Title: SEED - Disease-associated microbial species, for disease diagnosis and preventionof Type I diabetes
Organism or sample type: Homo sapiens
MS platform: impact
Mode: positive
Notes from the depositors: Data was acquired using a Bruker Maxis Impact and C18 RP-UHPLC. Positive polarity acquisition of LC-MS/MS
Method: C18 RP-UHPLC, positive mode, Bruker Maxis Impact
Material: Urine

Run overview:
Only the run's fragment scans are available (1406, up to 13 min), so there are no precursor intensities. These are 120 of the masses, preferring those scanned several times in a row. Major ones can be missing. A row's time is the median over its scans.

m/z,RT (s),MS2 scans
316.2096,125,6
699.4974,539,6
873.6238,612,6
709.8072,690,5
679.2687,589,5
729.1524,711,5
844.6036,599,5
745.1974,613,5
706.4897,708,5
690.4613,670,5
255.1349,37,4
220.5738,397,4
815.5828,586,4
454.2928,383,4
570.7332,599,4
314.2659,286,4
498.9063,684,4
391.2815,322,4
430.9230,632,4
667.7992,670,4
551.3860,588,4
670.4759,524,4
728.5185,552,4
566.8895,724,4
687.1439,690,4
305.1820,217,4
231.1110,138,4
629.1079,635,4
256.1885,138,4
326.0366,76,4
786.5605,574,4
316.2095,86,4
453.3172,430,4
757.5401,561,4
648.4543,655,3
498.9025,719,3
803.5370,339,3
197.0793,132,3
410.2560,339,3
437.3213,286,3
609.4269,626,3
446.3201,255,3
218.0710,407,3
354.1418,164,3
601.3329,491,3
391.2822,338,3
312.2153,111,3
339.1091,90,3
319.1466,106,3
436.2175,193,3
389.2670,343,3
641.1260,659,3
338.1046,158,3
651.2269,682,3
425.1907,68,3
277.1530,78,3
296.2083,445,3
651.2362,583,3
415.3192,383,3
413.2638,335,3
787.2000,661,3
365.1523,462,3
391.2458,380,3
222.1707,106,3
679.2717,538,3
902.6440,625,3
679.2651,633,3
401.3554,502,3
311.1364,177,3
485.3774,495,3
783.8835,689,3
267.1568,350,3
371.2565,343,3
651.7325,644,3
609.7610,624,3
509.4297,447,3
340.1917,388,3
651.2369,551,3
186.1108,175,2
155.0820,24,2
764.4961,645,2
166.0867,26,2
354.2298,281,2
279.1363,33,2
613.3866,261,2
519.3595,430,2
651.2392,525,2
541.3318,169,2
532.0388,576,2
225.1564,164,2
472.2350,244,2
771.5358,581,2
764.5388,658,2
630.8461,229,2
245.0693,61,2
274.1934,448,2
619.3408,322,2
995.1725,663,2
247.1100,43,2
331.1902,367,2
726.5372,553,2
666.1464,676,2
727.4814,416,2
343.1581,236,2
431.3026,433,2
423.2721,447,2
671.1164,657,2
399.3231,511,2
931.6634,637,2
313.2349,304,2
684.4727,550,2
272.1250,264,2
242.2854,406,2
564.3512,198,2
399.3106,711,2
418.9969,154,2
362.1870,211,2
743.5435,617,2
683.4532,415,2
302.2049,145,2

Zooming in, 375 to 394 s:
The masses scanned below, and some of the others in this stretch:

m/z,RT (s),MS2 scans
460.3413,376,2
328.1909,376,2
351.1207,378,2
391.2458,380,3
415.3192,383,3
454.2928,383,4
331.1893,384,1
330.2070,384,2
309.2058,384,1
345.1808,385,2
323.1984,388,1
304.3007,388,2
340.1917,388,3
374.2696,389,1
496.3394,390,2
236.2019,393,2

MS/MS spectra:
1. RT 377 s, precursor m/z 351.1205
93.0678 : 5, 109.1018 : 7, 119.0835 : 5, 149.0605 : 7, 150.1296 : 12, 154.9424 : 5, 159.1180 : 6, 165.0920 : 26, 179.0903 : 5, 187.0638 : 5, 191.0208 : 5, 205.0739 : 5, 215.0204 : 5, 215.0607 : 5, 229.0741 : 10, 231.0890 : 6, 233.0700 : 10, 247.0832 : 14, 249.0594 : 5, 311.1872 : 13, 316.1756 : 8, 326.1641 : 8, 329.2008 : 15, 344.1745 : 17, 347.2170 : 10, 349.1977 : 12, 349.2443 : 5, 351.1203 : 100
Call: Ion formula probably C19H20NaO5+. This ion alone may not settle the call.

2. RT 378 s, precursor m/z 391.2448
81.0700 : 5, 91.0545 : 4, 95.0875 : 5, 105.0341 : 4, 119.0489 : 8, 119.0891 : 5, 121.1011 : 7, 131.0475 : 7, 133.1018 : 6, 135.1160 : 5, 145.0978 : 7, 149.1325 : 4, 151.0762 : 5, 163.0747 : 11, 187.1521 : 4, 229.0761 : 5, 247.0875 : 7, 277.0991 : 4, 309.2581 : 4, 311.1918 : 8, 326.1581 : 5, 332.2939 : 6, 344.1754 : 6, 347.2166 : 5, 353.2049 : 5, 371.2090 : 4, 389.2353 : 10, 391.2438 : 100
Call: The ion is C21H36NaO5+. This ion alone may not settle the call.

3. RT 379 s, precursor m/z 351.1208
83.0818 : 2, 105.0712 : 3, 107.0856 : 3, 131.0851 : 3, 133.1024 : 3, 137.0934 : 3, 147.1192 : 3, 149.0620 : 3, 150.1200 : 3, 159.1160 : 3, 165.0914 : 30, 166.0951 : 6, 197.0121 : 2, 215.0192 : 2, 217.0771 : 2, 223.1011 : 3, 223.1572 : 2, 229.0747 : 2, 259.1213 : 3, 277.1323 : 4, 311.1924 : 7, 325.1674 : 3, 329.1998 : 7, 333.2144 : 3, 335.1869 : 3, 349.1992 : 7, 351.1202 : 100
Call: [M+Na]+ of C19H20O5; best candidate, uncertain: 2-(2-benzoyloxyethoxy)ethyl 4-methylbenzoate, Cc1ccc(C(=O)OCCOCCOC(=O)c2ccccc2)cc1. Class: Benzene and substituted derivatives. This ion alone may not settle the call.
Fragment ions: 105.0712: C8H9+; 107.0856: C8H11+; 131.0851: C10H11+; 133.1024: C10H13+; 137.0934: C7H14NaO+; 159.1160: C12H15+; 165.0914: C10H13O2+; 351.1202: precursor

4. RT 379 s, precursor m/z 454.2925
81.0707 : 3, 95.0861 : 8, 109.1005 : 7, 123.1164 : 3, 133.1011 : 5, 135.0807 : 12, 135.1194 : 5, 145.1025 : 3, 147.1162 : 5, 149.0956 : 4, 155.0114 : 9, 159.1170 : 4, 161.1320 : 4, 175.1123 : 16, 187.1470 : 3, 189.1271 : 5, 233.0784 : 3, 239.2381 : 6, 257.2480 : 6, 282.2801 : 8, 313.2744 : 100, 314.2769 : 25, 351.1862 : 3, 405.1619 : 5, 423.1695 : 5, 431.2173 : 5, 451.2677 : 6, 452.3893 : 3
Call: Fragments are those of a lysophosphatidylethanolamine. Mass fits LPE 16:0, C21H44NO7P, as [M+H]+.
Fragment ions: 95.0861: C7H11+; 109.1005: C8H13+; 133.1011: C10H13+; 135.0807: C9H11O+; 147.1162: C11H15+; 149.0956: C10H13O+; 161.1320: C12H17+; 175.1123: C12H15O+; 189.1271: C13H17O+; 239.2381: C16H31O+; 257.2480: C16H33O2+; 282.2801: C18H36NO+; 313.2744: C19H37O3+

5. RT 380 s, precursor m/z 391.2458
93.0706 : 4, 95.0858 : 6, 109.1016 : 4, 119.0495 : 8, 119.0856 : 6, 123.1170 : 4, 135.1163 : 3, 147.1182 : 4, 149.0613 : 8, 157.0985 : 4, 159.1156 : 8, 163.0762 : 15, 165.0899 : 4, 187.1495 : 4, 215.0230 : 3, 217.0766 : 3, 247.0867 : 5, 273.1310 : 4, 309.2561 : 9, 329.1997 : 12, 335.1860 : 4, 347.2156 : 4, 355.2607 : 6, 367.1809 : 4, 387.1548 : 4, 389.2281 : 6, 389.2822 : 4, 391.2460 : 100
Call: Ion formula probably C23H35O5+.
Fragment ions: 93.0706: C7H9+; 95.0858: C7H11+; 109.1016: C8H13+; 119.0495: C8H7O+; 119.0856: C9H11+; 123.1170: C9H15+; 135.1163: C10H15+; 147.1182: C11H15+; 159.1156: C12H15+; 163.0762: C10H11O2+; 165.0899: C10H13O2+; 187.1495: C14H19+; 335.1860: C19H27O5+ (loss of C4H8); 391.2460: precursor

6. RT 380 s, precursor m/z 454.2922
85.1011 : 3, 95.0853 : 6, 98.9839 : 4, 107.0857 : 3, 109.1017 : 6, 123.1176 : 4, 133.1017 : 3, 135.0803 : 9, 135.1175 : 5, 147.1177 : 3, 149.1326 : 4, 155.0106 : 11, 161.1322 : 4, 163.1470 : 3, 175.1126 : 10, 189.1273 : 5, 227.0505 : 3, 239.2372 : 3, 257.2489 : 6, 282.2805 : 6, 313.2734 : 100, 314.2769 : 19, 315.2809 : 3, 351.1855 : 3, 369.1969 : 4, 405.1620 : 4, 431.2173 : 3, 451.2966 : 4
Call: [M+H]+ of LPE 16:0, C21H44NO7P (rule-based lipid annotation). The spectrum gives chain length, not branching or attachment site.
Fragment ions: 95.0853: C7H11+; 109.1017: C8H13+; 135.0803: C9H11O+; 135.1175: C10H15+; 149.1326: C11H17+; 161.1322: C12H17+; 175.1126: C12H15O+; 189.1273: C13H17O+; 257.2489: C16H33O2+; 282.2805: C18H36NO+; 313.2734: C19H37O3+

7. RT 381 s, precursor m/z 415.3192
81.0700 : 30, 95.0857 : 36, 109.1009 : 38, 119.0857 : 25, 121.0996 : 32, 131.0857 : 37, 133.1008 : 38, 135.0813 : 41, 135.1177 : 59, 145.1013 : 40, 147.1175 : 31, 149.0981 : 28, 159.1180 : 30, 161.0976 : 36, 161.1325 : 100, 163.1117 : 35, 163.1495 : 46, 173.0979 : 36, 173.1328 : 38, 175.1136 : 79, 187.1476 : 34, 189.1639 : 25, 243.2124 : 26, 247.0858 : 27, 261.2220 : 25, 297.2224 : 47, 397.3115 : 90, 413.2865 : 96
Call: The ion is C27H43O3+.
Fragment ions: 81.0700: C6H9+; 95.0857: C7H11+; 109.1009: C8H13+; 119.0857: C9H11+; 121.0996: C9H13+; 131.0857: C10H11+; 133.1008: C10H13+; 135.0813: C9H11O+; 135.1177: C10H15+; 145.1013: C11H13+; 147.1175: C11H15+; 159.1180: C12H15+; 161.1325: C12H17+; 163.1117: C11H15O+; 163.1495: C12H19+; 173.1328: C13H17+; 187.1476: C14H19+; 189.1639: C14H21+; 243.2124: C18H27+; 261.2220: C18H29O+; 297.2224: C21H29O+; 397.3115: C27H41O2+ (loss of H2O)

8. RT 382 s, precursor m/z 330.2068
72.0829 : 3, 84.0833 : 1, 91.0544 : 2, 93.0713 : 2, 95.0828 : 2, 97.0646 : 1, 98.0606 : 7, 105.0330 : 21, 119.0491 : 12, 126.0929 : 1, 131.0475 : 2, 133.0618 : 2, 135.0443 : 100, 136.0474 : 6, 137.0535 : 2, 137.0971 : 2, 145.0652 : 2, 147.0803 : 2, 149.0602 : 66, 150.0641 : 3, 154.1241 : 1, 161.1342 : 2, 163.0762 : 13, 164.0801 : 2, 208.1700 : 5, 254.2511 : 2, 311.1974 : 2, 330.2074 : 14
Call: The ion is C20H28NO3+.
Fragment ions: 98.0606: C5H8NO+; 105.0330: C7H5O+; 119.0491: C8H7O+; 135.0443: C8H7O2+; 149.0602: C9H9O2+; 163.0762: C10H11O2+; 208.1700: C13H22NO+; 330.2074: precursor

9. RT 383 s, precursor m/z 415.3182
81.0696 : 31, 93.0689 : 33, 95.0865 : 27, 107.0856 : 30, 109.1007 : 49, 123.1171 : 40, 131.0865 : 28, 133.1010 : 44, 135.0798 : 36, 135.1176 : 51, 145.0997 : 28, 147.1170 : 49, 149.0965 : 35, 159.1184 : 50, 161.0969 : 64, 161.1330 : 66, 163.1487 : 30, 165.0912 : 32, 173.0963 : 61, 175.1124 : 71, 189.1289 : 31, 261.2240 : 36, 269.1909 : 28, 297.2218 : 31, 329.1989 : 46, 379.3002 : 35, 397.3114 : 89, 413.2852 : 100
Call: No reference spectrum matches. No formula scored well. Mass differences fit H2O to 397.3114, 2 H2O to 379.3002. By mass alone: 163.1487 C12H19+, 135.1176 C10H15+, 123.1171 C9H15+, 95.0865 C7H11+.

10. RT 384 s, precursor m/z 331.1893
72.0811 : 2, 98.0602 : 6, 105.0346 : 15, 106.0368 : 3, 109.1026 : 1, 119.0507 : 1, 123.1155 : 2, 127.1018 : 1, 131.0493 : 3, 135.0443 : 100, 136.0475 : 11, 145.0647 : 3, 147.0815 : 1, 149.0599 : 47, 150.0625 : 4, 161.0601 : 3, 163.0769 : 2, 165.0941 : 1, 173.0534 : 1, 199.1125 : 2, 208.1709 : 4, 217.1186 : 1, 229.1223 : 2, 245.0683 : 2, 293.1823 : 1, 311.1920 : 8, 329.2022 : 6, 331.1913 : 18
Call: Ion formula probably C20H27O4+. A better scan would help confirm this.
Fragment ions: 105.0346: C7H5O+; 135.0443: C8H7O2+; 149.0599: C9H9O2+; 331.1913: precursor

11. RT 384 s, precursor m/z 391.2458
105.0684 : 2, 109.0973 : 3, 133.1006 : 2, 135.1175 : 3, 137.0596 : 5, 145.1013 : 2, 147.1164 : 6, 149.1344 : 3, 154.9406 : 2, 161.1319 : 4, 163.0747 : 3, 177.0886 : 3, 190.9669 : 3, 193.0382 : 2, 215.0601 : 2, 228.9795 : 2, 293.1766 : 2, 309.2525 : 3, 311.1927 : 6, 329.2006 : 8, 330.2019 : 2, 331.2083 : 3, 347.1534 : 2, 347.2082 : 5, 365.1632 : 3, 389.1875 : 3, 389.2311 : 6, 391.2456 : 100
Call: The ion is C21H36NaO5+. This ion alone may not settle the call.

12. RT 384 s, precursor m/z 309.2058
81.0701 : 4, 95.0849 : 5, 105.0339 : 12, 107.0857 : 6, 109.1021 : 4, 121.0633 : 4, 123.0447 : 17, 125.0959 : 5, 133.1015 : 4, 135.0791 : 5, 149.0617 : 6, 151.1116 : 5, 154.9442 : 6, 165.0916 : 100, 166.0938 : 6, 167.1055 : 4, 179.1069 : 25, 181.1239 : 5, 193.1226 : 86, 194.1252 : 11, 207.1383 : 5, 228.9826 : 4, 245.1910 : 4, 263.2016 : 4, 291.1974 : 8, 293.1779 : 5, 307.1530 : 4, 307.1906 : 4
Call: The ion is C18H29O4+.
Fragment ions: 95.0849: C7H11+; 105.0339: C7H5O+; 107.0857: C8H11+; 121.0633: C8H9O+; 123.0447: C7H7O2+; 125.0959: C8H13O+; 135.0791: C9H11O+; 151.1116: C10H15O+; 165.0916: C10H13O2+; 179.1069: C11H15O2+; 181.1239: C11H17O2+; 193.1226: C12H17O2+; 207.1383: C13H19O2+; 245.1910: C17H25O+ (loss of CH2O2 + H2O); 263.2016: C17H27O2+ (loss of CH2O2); 291.1974: C18H27O3+ (loss of H2O)

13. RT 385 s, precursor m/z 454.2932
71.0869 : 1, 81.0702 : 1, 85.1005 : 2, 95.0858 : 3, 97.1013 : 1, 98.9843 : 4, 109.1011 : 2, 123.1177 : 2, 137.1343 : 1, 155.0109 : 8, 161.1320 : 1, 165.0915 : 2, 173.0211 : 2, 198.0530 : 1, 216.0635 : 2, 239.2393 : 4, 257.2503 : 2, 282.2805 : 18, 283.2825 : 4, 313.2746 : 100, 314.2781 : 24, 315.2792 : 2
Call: [M+H]+ of C21H44NO7P. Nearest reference: LPE 16:0; the fit is partial.
Fragment ions: 71.0869: C5H11+; 81.0702: C6H9+; 85.1005: C6H13+; 95.0858: C7H11+; 97.1013: C7H13+; 98.9843: H4O4P+; 109.1011: C8H13+; 282.2805: C18H36NO+; 313.2746: C19H37O3+

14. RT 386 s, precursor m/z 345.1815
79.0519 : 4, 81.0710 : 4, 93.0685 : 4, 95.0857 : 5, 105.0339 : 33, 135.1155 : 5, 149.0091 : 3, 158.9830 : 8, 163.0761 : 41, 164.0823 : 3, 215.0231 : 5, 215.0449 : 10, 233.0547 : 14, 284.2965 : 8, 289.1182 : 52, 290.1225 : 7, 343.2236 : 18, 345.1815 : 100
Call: C15H31NaO5P+; most likely C15H31O5P as [M+Na]+. No structure assigned. A better scan would help confirm this.
Fragment ions: 81.0710: C6H9+; 95.0857: C7H11+; 105.0339: C7H5O+; 163.0761: C10H11O2+; 215.0449: C7H13NaO4P+; 233.0547: C7H15NaO5P+; 289.1182: C11H23NaO5P+ (loss of C4H8); 345.1815: precursor
Ranked candidates for C15H31O5P [M+Na]+: butyl 3-dibutoxyphosphorylpropanoate, CCCCOC(=O)CCP(=O)(OCCCC)OCCCC, p=0.33; butyl 2-dibutoxyphosphorylpropanoate, CCCCOC(=O)C(C)P(=O)(OCCCC)OCCCC, p=0.05; not listed, p=0.62

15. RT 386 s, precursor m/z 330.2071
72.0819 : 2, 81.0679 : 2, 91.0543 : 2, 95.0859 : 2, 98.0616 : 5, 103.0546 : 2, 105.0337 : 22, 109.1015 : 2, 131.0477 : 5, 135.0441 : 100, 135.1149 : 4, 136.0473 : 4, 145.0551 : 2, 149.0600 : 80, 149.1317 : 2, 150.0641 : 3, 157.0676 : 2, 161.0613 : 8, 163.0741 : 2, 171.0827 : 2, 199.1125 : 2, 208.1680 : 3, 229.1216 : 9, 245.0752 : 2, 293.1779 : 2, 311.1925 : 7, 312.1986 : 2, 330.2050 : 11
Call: The ion is C20H28NO3+.
Fragment ions: 98.0616: C5H8NO+; 105.0337: C7H5O+; 131.0477: C9H7O+; 135.0441: C8H7O2+; 149.0600: C9H9O2+; 229.1216: C15H17O2+; 330.2050: precursor

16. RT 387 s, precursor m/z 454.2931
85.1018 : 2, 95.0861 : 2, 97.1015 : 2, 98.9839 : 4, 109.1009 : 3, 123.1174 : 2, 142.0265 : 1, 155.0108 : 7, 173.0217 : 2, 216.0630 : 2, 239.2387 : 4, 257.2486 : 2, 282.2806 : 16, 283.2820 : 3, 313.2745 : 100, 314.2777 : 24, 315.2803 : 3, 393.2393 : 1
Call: Fragments are those of a lysophosphatidylethanolamine. Mass fits LPE 16:0, C21H44NO7P, as [M+H]+.
Fragment ions: 282.2806: C18H36NO+; 313.2745: C19H37O3+

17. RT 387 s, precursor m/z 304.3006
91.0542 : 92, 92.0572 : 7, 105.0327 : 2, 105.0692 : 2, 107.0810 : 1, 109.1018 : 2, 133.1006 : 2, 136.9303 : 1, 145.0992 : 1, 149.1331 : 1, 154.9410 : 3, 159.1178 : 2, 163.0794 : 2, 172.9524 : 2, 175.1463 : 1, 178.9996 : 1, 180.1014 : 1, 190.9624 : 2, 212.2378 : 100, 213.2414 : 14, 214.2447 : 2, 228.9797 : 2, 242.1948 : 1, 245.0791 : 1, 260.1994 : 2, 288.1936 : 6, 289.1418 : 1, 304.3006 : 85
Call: Benzododecinium, CCCCCCCCCCCC[N+](C)(C)Cc1ccccc1 or a close isomer (C21H38N, [M]+).
Fragment ions: 91.0542: C7H7+; 212.2378: C14H30N+ (loss of C7H8); 304.3006: precursor

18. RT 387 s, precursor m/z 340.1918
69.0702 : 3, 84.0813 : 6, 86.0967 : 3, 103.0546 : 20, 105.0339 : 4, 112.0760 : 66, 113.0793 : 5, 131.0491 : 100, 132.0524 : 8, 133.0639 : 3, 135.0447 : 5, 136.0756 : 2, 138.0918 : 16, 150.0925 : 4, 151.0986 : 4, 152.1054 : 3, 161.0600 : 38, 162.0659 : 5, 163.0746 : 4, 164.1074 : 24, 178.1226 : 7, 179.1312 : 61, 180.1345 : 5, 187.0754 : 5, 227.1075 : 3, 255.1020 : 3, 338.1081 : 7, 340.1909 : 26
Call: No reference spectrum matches. Ranked ion formulas (unconfirmed): C18H30NO3S+ 0.61; C21H26NO3+ 0.21. If right, neutral C18H29NO3S, [M+H]+. Under C18H30NO3S+: fragments: 187.0754 C12H11O2+, 178.1226 C11H16NO+, 164.1074 C10H14NO+, 161.0600 C10H9O2+, 138.0918 C8H12NO+, 135.0447 C8H7O2+, 131.0491 C9H7O+, 112.0760 C6H10NO+, 105.0339 C7H5O+, 103.0546 C8H7+, 84.0813 C5H10N+.

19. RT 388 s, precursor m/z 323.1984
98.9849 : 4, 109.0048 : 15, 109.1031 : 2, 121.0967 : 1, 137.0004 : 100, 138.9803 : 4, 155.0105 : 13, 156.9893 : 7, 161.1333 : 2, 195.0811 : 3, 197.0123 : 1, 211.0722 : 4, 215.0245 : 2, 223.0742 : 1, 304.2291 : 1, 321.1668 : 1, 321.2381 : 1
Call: Elutes with scan 14, and the two masses fit one molecule, C15H31O5P, as [M+Na]+ there and [M+H]+ here. Likely butyl 3-dibutoxyphosphorylpropanoate, CCCCOC(=O)CCP(=O)(OCCCC)OCCCC (C15H31O5P, [M+H]+). Class: Organic phosphonic acids and derivatives.
Fragment ions: 98.9849: H4O4P+; 109.0048: C2H6O3P+; 137.0004: C3H6O4P+; 138.9803: C2H4O5P+
Ranked candidates for C15H31O5P [M+H]+: butyl 3-dibutoxyphosphorylpropanoate, CCCCOC(=O)CCP(=O)(OCCCC)OCCCC, p=0.70; not listed, p=0.30

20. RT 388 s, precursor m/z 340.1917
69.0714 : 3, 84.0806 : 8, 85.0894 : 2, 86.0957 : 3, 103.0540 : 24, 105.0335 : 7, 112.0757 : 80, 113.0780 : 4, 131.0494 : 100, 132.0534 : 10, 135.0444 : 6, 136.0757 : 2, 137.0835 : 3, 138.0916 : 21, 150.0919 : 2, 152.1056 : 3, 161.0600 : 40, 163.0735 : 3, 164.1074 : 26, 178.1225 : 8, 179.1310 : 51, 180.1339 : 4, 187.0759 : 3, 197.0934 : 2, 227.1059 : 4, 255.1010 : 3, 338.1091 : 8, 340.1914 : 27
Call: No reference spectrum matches. Ranked ion formulas (unconfirmed): C21H26NO3+ 0.18. By mass alone: 84.0806 C5H10N+.

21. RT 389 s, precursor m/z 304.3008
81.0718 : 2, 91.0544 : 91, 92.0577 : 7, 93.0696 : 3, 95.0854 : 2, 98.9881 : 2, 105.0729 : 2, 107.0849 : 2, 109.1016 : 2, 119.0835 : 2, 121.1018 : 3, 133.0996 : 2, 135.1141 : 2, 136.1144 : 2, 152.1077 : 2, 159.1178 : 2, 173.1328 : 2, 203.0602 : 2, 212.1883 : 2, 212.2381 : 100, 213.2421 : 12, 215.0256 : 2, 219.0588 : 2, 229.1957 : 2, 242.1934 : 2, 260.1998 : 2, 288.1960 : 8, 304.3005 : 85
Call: Benzododecinium, CCCCCCCCCCCC[N+](C)(C)Cc1ccccc1 or a close isomer (C21H38N, [M]+). Class: Benzene and substituted derivatives.
Fragment ions: 91.0544: C7H7+; 212.2381: C14H30N+ (loss of C7H8); 304.3005: precursor

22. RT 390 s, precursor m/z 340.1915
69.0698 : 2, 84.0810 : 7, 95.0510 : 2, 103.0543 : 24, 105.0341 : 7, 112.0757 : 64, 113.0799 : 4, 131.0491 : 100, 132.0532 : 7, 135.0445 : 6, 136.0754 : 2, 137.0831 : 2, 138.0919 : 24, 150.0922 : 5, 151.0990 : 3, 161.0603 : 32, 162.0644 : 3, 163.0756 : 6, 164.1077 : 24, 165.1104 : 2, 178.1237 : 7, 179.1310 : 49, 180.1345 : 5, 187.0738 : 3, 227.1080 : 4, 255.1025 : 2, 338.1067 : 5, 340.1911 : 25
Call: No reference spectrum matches. Ranked ion formulas (unconfirmed): C21H26NO3+ 0.27. By mass alone: 84.0810 C5H10N+.

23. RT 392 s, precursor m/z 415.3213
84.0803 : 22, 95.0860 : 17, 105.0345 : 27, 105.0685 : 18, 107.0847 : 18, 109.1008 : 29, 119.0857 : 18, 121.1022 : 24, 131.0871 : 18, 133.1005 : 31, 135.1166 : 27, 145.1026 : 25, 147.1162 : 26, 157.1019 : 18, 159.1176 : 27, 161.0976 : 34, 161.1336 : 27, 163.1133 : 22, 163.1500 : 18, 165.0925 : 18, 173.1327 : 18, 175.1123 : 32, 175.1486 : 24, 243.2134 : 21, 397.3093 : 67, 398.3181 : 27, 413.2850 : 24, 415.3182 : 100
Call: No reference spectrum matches. No formula scored well. Mass differences fit H2O to 397.3093. By mass alone: 121.1022 C9H13+, 95.0860 C7H11+, 84.0803 C5H10N+. Commonly read as 84.0803 (lysine or pipecolate immonium), though other structures fit.

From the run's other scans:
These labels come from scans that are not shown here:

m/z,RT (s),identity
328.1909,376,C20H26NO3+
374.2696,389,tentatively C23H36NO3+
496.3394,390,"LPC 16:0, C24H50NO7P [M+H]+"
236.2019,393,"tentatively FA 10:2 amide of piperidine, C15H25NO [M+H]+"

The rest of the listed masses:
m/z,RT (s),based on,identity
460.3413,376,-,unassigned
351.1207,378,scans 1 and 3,"tentatively 2-(2-benzoyloxyethoxy)ethyl 4-methylbenzoate, C19H20O5 [M+Na]+, usually a lab contaminant"
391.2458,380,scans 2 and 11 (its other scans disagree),probably C21H36NaO5+
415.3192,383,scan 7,C27H43O3+
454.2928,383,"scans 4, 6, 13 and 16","LPE 16:0, C21H44NO7P [M+H]+"
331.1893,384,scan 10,tentatively C20H27O4+
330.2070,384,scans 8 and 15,C20H28NO3+
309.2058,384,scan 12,C18H29O4+
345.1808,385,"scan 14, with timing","probably [M+Na]+ of the molecule that gives 323.1984 (likely butyl 3-dibutoxyphosphorylpropanoate), usually a lab contaminant"
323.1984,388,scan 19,"likely butyl 3-dibutoxyphosphorylpropanoate, C15H31O5P [M+H]+, usually a lab contaminant"
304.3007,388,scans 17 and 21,"Benzododecinium or an isomer, C21H38N [M]+, usually a lab contaminant"
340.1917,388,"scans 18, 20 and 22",unassigned

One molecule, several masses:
- At 388 s, 2 masses probably come from one molecule, likely butyl 3-dibutoxyphosphorylpropanoate (C15H31O5P), usually a lab contaminant: 323.1984 [M+H]+ and 345.1808 [M+Na]+.